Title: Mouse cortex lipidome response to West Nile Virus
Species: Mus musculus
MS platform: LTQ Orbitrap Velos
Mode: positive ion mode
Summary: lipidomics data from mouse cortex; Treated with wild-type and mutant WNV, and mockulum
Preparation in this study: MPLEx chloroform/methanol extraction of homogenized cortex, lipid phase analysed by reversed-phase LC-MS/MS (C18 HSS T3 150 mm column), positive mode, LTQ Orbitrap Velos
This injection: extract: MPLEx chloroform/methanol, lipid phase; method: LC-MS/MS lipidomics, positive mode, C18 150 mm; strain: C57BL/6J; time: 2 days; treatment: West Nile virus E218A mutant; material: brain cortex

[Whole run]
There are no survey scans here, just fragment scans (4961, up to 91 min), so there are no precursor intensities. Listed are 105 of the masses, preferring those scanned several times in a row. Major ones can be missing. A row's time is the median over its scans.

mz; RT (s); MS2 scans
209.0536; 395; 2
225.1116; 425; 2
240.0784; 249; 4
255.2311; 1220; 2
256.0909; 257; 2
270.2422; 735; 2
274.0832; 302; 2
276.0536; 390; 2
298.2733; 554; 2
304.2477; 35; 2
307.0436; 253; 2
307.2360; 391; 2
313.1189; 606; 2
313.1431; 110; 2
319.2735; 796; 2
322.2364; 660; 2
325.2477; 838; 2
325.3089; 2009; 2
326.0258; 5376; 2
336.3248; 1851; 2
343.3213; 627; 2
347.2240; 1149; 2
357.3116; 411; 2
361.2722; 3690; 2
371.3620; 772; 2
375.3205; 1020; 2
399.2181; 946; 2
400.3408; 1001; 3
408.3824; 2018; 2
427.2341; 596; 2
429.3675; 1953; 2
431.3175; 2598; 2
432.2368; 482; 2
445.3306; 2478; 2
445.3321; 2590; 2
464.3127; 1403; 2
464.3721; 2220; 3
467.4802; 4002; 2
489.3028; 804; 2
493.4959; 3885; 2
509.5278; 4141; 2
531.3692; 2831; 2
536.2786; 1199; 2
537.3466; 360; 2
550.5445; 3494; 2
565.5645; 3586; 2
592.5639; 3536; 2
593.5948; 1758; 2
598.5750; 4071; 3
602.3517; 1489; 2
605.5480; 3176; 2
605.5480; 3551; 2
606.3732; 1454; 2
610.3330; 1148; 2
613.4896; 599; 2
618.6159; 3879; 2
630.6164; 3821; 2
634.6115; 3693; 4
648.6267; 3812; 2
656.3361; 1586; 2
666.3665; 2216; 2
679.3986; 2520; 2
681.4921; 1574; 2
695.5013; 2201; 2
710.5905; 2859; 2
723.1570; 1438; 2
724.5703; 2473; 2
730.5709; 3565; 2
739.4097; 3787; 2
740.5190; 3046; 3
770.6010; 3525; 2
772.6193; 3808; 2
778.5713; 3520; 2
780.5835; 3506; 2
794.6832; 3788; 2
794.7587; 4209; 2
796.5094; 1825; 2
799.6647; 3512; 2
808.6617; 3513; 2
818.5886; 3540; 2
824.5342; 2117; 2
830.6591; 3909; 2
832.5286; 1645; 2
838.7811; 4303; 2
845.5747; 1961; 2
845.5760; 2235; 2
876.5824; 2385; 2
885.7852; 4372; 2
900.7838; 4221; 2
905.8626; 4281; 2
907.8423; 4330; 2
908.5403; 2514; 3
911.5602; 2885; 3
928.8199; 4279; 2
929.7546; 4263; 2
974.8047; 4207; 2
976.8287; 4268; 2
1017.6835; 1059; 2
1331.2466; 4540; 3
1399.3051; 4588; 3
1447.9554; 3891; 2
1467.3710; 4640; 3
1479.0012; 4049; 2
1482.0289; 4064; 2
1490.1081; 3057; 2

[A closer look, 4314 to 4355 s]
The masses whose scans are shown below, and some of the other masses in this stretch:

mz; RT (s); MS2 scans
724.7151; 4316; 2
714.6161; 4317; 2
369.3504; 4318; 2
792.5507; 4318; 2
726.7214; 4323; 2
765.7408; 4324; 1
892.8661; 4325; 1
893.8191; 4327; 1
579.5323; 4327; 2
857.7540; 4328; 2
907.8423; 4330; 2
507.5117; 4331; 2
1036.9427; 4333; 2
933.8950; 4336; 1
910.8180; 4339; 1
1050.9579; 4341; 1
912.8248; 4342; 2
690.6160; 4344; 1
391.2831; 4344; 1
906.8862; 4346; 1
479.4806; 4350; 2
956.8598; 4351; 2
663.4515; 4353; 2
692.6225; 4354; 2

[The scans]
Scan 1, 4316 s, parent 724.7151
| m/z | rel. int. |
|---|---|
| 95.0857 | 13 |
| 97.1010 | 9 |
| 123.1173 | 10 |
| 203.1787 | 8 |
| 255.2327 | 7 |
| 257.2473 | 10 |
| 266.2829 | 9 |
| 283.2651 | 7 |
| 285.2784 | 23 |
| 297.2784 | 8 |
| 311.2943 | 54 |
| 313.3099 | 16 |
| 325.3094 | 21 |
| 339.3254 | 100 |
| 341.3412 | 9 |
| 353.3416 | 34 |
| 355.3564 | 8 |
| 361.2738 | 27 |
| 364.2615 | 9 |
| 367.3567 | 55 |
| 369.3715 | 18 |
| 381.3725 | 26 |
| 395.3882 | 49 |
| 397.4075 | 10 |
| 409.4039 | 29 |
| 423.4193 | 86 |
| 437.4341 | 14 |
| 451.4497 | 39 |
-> Tentatively 2-hexadecanoyloxytetradecyl hexadecanoate, CCCCCCCCCCCCCCCC(=O)OCC(CCCCCCCCCCCC)OC(=O)CCCCCCCCCCCCCCC or a related isomer (C46H90O4, [M+NH4]+).
Fragment ions: 95.0857 C7H11+ | 97.1010 C7H13+ | 123.1173 C9H15+ | 203.1787 C15H23+ | 255.2327 C16H31O2+ | 257.2473 C16H33O2+ | 266.2829 C18H36N+ | 285.2784 C18H37O2+ | 297.2784 C19H37O2+ | 311.2943 C20H39O2+ | 313.3099 C20H41O2+ | 325.3094 C21H41O2+ | 339.3254 C22H43O2+ | 341.3412 C22H45O2+ | 353.3416 C23H45O2+ | 355.3564 C23H47O2+ | 367.3567 C24H47O2+ | 369.3715 C24H49O2+ | 381.3725 C25H49O2+ | 395.3882 C26H51O2+ | 409.4039 C27H53O2+ | 423.4193 C28H55O2+ | 437.4341 C29H57O2+ | 451.4497 C30H59O2+

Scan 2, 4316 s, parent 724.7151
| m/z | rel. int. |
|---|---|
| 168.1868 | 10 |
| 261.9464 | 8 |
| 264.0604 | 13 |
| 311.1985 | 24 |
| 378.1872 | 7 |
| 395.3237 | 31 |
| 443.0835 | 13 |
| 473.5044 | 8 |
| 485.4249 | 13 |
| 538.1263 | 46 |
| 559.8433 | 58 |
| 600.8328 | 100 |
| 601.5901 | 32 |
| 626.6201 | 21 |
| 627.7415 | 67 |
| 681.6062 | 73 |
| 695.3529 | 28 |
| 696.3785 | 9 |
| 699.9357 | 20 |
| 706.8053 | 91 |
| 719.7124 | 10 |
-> Best ion formula, uncertain: C46H94NO4+. This scan alone may not settle the call.

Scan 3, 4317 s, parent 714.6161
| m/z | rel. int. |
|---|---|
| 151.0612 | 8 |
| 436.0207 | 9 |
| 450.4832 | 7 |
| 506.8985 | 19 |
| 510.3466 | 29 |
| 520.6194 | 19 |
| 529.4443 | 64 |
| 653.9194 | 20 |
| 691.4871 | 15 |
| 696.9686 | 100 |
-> Best ion formula, uncertain: C49H80NO2+. This scan alone may not settle the call.

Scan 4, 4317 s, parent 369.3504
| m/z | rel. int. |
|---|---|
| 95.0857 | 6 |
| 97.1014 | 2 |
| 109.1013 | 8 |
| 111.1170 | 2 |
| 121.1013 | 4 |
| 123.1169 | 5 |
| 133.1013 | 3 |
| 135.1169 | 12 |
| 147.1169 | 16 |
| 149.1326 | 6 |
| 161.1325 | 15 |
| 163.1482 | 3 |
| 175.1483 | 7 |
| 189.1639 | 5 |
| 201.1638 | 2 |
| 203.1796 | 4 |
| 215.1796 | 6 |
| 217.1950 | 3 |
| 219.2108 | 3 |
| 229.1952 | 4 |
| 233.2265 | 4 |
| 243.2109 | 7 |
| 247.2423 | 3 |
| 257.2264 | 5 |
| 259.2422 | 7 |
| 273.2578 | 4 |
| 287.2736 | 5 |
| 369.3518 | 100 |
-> Ion formula C27H45+; adduct and structure open. Likely class: Steroids and steroid derivatives.
Fragment ions: 95.0857 C7H11+ | 97.1014 C7H13+ | 109.1013 C8H13+ | 111.1170 C8H15+ | 121.1013 C9H13+ | 123.1169 C9H15+ | 133.1013 C10H13+ | 135.1169 C10H15+ | 147.1169 C11H15+ | 149.1326 C11H17+ | 161.1325 C12H17+ | 163.1482 C12H19+ | 175.1483 C13H19+ | 189.1639 C14H21+ | 201.1638 C15H21+ | 203.1796 C15H23+ | 215.1796 C16H23+ | 217.1950 C16H25+ | 219.2108 C16H27+ | 229.1952 C17H25+ | 233.2265 C17H29+ | 243.2109 C18H27+ | 247.2423 C18H31+ | 257.2264 C19H29+ | 259.2422 C19H31+ | 273.2578 C20H33+ | 287.2736 C21H35+ | 369.3518 C27H45+ (precursor)

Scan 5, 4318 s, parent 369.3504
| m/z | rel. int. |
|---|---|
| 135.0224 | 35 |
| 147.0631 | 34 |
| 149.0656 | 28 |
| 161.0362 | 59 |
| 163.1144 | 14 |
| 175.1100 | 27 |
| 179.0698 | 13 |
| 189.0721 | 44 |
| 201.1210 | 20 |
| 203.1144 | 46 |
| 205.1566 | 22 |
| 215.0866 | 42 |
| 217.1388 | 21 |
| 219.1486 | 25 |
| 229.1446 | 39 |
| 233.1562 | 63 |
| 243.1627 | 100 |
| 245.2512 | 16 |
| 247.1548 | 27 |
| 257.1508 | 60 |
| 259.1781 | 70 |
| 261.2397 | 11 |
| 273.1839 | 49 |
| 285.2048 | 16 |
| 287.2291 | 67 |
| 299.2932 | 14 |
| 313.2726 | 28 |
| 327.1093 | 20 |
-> Ion formula C27H45+; adduct and structure open. This scan alone may not settle the call. Much of the strong signal is not assigned to this ion.

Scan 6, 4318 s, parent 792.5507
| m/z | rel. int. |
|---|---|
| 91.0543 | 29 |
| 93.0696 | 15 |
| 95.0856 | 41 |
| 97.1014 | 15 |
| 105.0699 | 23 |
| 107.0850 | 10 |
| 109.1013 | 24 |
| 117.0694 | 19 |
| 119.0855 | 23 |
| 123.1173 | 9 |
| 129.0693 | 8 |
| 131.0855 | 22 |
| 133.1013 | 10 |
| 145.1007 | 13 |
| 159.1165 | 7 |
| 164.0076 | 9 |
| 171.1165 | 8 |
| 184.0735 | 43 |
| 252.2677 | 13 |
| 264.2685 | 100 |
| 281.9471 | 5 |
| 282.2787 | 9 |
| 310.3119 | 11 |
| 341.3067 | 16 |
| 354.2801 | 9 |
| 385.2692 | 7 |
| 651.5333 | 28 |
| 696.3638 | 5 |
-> Ion formula C45H79NO8P+; adduct and structure open.
Fragment ions: 91.0543 C7H7+ | 93.0696 C7H9+ | 95.0856 C7H11+ | 97.1014 C7H13+ | 105.0699 C8H9+ | 107.0850 C8H11+ | 109.1013 C8H13+ | 117.0694 C9H9+ | 119.0855 C9H11+ | 123.1173 C9H15+ | 129.0693 C10H9+ | 131.0855 C10H11+ | 133.1013 C10H13+ | 145.1007 C11H13+ | 159.1165 C12H15+ | 171.1165 C13H15+ | 184.0735 C5H15NO4P+ | 252.2677 C17H34N+ | 264.2685 C18H34N+ | 282.2787 C18H36NO+ | 310.3119 C20H40NO+ | 341.3067 C21H41O3+ | 354.2801 C24H36NO+

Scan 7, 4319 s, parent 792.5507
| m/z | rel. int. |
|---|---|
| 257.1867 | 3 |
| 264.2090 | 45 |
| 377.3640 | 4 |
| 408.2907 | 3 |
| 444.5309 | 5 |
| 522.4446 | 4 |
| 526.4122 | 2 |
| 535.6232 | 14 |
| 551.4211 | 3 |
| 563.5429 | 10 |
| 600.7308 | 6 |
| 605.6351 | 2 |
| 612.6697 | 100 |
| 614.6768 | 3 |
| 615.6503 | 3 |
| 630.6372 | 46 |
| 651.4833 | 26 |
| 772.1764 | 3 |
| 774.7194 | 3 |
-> Best ion formula, uncertain: C45H79NO8P+.

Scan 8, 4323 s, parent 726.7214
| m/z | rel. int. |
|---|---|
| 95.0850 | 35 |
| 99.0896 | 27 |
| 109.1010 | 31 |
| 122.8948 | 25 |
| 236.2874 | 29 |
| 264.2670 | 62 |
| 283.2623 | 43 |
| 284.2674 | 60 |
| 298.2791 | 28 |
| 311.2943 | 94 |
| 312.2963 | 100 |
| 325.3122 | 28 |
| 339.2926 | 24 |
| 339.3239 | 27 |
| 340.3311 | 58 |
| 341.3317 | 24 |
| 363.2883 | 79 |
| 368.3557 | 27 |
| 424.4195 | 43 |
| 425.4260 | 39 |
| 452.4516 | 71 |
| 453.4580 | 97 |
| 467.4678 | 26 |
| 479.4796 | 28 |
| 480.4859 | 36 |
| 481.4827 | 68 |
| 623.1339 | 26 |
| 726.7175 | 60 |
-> Best ion formula, uncertain: C46H94NO4+. The selected precursor is its M+2 isotope peak.

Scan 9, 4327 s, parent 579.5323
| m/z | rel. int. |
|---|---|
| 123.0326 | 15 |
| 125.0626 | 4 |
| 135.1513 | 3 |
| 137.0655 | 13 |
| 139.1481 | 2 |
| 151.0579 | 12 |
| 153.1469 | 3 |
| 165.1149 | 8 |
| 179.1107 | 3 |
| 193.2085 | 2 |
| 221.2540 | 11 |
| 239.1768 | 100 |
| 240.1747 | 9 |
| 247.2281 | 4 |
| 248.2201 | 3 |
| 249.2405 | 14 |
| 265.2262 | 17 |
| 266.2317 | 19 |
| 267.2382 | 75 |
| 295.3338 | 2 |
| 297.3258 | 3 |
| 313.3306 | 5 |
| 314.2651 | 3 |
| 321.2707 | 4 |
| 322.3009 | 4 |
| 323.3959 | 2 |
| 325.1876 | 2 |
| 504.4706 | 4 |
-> Ion formula C37H71O4+; adduct and structure open. This scan alone may not settle the call.

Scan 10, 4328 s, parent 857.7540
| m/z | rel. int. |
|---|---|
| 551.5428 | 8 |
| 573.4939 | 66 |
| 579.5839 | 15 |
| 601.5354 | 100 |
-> Best ion formula, uncertain: C55H101O6+.

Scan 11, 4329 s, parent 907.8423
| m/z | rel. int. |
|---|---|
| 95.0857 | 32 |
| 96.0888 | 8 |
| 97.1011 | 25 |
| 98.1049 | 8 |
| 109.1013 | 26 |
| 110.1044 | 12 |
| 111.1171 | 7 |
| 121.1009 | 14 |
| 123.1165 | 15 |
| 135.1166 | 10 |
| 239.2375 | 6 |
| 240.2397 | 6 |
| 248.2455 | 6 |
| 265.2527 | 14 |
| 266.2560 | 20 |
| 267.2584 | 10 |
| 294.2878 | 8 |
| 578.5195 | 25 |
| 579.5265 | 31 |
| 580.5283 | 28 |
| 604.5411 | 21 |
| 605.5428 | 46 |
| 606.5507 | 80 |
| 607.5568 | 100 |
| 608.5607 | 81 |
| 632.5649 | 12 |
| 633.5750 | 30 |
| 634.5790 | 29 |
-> Best ion formula, uncertain: C56H111N2O6+. This ion alone may not settle the call.

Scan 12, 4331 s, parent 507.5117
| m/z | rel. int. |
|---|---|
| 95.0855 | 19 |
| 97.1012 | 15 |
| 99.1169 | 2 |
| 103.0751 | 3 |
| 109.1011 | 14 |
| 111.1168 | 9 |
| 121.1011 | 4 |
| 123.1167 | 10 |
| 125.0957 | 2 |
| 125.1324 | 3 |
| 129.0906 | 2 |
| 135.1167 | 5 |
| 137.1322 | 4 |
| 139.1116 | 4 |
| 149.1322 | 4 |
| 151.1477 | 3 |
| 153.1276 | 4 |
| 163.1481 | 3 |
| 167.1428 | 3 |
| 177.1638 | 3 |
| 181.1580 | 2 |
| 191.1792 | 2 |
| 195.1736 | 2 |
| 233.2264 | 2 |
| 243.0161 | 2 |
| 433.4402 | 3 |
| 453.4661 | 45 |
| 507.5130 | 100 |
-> Best ion formula, uncertain: C34H67O2+.
Fragment ions: 95.0855 C7H11+ | 97.1012 C7H13+ | 99.1169 C7H15+ | 103.0751 C5H11O2+ | 109.1011 C8H13+ | 111.1168 C8H15+ | 121.1011 C9H13+ | 123.1167 C9H15+ | 125.0957 C8H13O+ | 125.1324 C9H17+ | 129.0906 C7H13O2+ | 135.1167 C10H15+ | 137.1322 C10H17+ | 139.1116 C9H15O+ | 149.1322 C11H17+ | 151.1477 C11H19+ | 153.1276 C10H17O+ | 163.1481 C12H19+ | 167.1428 C11H19O+ | 177.1638 C13H21+ | 181.1580 C12H21O+ | 191.1792 C14H23+ | 195.1736 C13H23O+ | 233.2264 C17H29+ | 433.4402 C30H57O+ | 453.4661 C30H61O2+ | 507.5130 C34H67O2+ (precursor)

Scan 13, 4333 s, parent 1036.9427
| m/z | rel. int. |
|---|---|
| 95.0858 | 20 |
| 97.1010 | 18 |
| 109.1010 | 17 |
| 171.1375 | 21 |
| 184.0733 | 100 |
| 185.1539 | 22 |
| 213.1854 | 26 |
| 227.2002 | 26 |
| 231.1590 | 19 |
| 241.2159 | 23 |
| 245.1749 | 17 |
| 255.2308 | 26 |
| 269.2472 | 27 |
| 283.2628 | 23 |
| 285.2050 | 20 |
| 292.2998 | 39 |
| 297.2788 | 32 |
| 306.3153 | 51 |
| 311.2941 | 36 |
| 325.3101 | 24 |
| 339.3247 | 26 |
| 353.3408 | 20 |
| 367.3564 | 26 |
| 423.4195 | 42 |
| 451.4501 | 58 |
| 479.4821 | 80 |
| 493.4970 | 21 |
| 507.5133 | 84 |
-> By mass alone: 109.1010 C8H13+, 97.1010 C7H13+, 95.0858 C7H11+.

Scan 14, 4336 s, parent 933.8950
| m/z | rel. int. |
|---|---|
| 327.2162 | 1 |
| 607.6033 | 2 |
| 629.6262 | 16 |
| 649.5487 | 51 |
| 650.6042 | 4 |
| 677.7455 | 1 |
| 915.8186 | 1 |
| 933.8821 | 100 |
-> Best ion formula, uncertain: C59H117N2O5+. This ion alone may not settle the call.

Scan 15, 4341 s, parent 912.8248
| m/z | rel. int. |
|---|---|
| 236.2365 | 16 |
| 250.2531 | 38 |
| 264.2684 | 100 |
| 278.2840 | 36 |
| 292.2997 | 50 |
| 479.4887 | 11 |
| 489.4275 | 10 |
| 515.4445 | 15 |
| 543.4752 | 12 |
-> Best ion formula, uncertain: C59H108NO5+. The selected precursor is its M+2 isotope peak.

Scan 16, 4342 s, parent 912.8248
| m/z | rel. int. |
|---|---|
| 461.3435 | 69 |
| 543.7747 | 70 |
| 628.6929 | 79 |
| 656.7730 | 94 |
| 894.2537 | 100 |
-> Best ion formula, uncertain: C59H108NO5+. The selected precursor is its M+2 isotope peak.

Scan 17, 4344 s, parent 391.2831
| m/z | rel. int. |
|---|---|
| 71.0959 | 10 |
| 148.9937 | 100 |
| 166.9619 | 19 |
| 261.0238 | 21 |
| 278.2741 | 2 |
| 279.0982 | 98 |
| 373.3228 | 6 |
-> Best ion formula, uncertain: C24H39O4+. This scan alone may not settle the call. Much of the strong signal is not assigned to this ion.

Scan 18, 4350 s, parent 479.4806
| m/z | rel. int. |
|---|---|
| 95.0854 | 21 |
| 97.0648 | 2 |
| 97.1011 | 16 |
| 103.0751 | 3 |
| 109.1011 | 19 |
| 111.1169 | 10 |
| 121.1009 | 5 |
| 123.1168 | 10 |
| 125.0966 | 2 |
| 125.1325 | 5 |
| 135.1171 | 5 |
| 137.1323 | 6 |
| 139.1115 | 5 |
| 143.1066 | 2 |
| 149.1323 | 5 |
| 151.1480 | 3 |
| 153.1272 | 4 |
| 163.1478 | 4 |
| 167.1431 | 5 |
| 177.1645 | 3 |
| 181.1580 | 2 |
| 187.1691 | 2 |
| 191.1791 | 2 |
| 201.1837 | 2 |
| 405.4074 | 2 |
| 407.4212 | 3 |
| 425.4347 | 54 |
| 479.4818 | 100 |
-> Best ion formula, uncertain: C32H63O2+.
Fragment ions: 95.0854 C7H11+ | 97.1011 C7H13+ | 103.0751 C5H11O2+ | 109.1011 C8H13+ | 111.1169 C8H15+ | 121.1009 C9H13+ | 123.1168 C9H15+ | 125.0966 C8H13O+ | 125.1325 C9H17+ | 135.1171 C10H15+ | 137.1323 C10H17+ | 139.1115 C9H15O+ | 149.1323 C11H17+ | 151.1480 C11H19+ | 153.1272 C10H17O+ | 163.1478 C12H19+ | 167.1431 C11H19O+ | 177.1645 C13H21+ | 181.1580 C12H21O+ | 191.1791 C14H23+ | 425.4347 C28H57O2+ | 479.4818 C32H63O2+ (precursor)

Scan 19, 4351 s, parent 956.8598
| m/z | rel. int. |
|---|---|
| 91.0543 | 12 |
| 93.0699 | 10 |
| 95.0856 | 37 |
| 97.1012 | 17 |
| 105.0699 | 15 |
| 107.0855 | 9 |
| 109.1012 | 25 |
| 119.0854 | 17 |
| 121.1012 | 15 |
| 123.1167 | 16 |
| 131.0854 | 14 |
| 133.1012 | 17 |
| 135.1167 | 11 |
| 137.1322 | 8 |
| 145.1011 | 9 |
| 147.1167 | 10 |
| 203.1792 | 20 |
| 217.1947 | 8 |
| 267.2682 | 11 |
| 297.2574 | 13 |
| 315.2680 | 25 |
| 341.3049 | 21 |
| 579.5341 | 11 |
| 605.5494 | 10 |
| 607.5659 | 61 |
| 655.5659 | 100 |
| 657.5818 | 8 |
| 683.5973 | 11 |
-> Level 3: TG 58:4 | C61H110O6 | [M+NH4]+.
Fragment ions: 91.0543 C7H7+ | 93.0699 C7H9+ | 95.0856 C7H11+ | 97.1012 C7H13+ | 105.0699 C8H9+ | 107.0855 C8H11+ | 109.1012 C8H13+ | 119.0854 C9H11+ | 121.1012 C9H13+ | 123.1167 C9H15+ | 131.0854 C10H11+ | 133.1012 C10H13+ | 135.1167 C10H15+ | 137.1322 C10H17+ | 145.1011 C11H13+ | 147.1167 C11H15+ | 203.1792 C15H23+ | 217.1947 C16H25+ | 267.2682 C18H35O+ | 297.2574 C22H33+ | 315.2680 C22H35O+ | 341.3049 C21H41O3+ | 579.5341 C37H71O4+ | 605.5494 C39H73O4+ | 607.5659 C39H75O4+ | 655.5659 C43H75O4+ | 657.5818 C43H77O4+ | 683.5973 C45H79O4+

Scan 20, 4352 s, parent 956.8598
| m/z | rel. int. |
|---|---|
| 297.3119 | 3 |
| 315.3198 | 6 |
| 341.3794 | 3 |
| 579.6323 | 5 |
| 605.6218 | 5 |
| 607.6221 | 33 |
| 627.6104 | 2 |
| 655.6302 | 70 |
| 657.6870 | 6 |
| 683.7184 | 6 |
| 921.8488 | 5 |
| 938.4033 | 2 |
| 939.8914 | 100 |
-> Best ion formula, uncertain: C61H114NO6+.

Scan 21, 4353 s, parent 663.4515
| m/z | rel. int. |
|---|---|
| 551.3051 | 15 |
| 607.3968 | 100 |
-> Ion formula C42H64O4P+; adduct and structure open. This scan alone may not settle the call.

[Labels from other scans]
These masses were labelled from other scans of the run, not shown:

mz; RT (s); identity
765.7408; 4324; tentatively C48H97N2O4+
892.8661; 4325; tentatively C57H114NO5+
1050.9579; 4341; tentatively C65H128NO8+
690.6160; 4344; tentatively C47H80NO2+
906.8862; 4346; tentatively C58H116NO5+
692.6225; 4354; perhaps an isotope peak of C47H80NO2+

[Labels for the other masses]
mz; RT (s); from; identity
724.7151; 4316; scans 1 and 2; tentatively 2-hexadecanoyloxytetradecyl hexadecanoate or an isomer, C46H90O4 [M+NH4]+
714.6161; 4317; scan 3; tentatively C49H80NO2+
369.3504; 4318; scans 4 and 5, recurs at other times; C27H45+ (perhaps background, or a peak's tail)
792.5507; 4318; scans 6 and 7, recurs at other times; C45H79NO8P+ (perhaps background, or a peak's tail)
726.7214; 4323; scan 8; perhaps an isotope peak of C46H94NO4+
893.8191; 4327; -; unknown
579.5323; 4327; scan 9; probably C37H71O4+
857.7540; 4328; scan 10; tentatively C55H101O6+
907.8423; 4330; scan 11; tentatively C56H111N2O6+
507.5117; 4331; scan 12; tentatively C34H67O2+
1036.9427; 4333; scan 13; unknown
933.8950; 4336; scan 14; tentatively C59H117N2O5+
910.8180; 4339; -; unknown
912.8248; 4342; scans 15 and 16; perhaps an isotope peak of C59H108NO5+
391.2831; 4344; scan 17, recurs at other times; tentatively C24H39O4+ (the spectrum may be mixed) (perhaps background, or a peak's tail)
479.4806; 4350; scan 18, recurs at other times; tentatively C32H63O2+ (perhaps background, or a peak's tail)
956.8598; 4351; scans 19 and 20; TG 58:4, C61H110O6 [M+NH4]+
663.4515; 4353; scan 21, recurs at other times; probably C42H64O4P+ (perhaps background, or a peak's tail)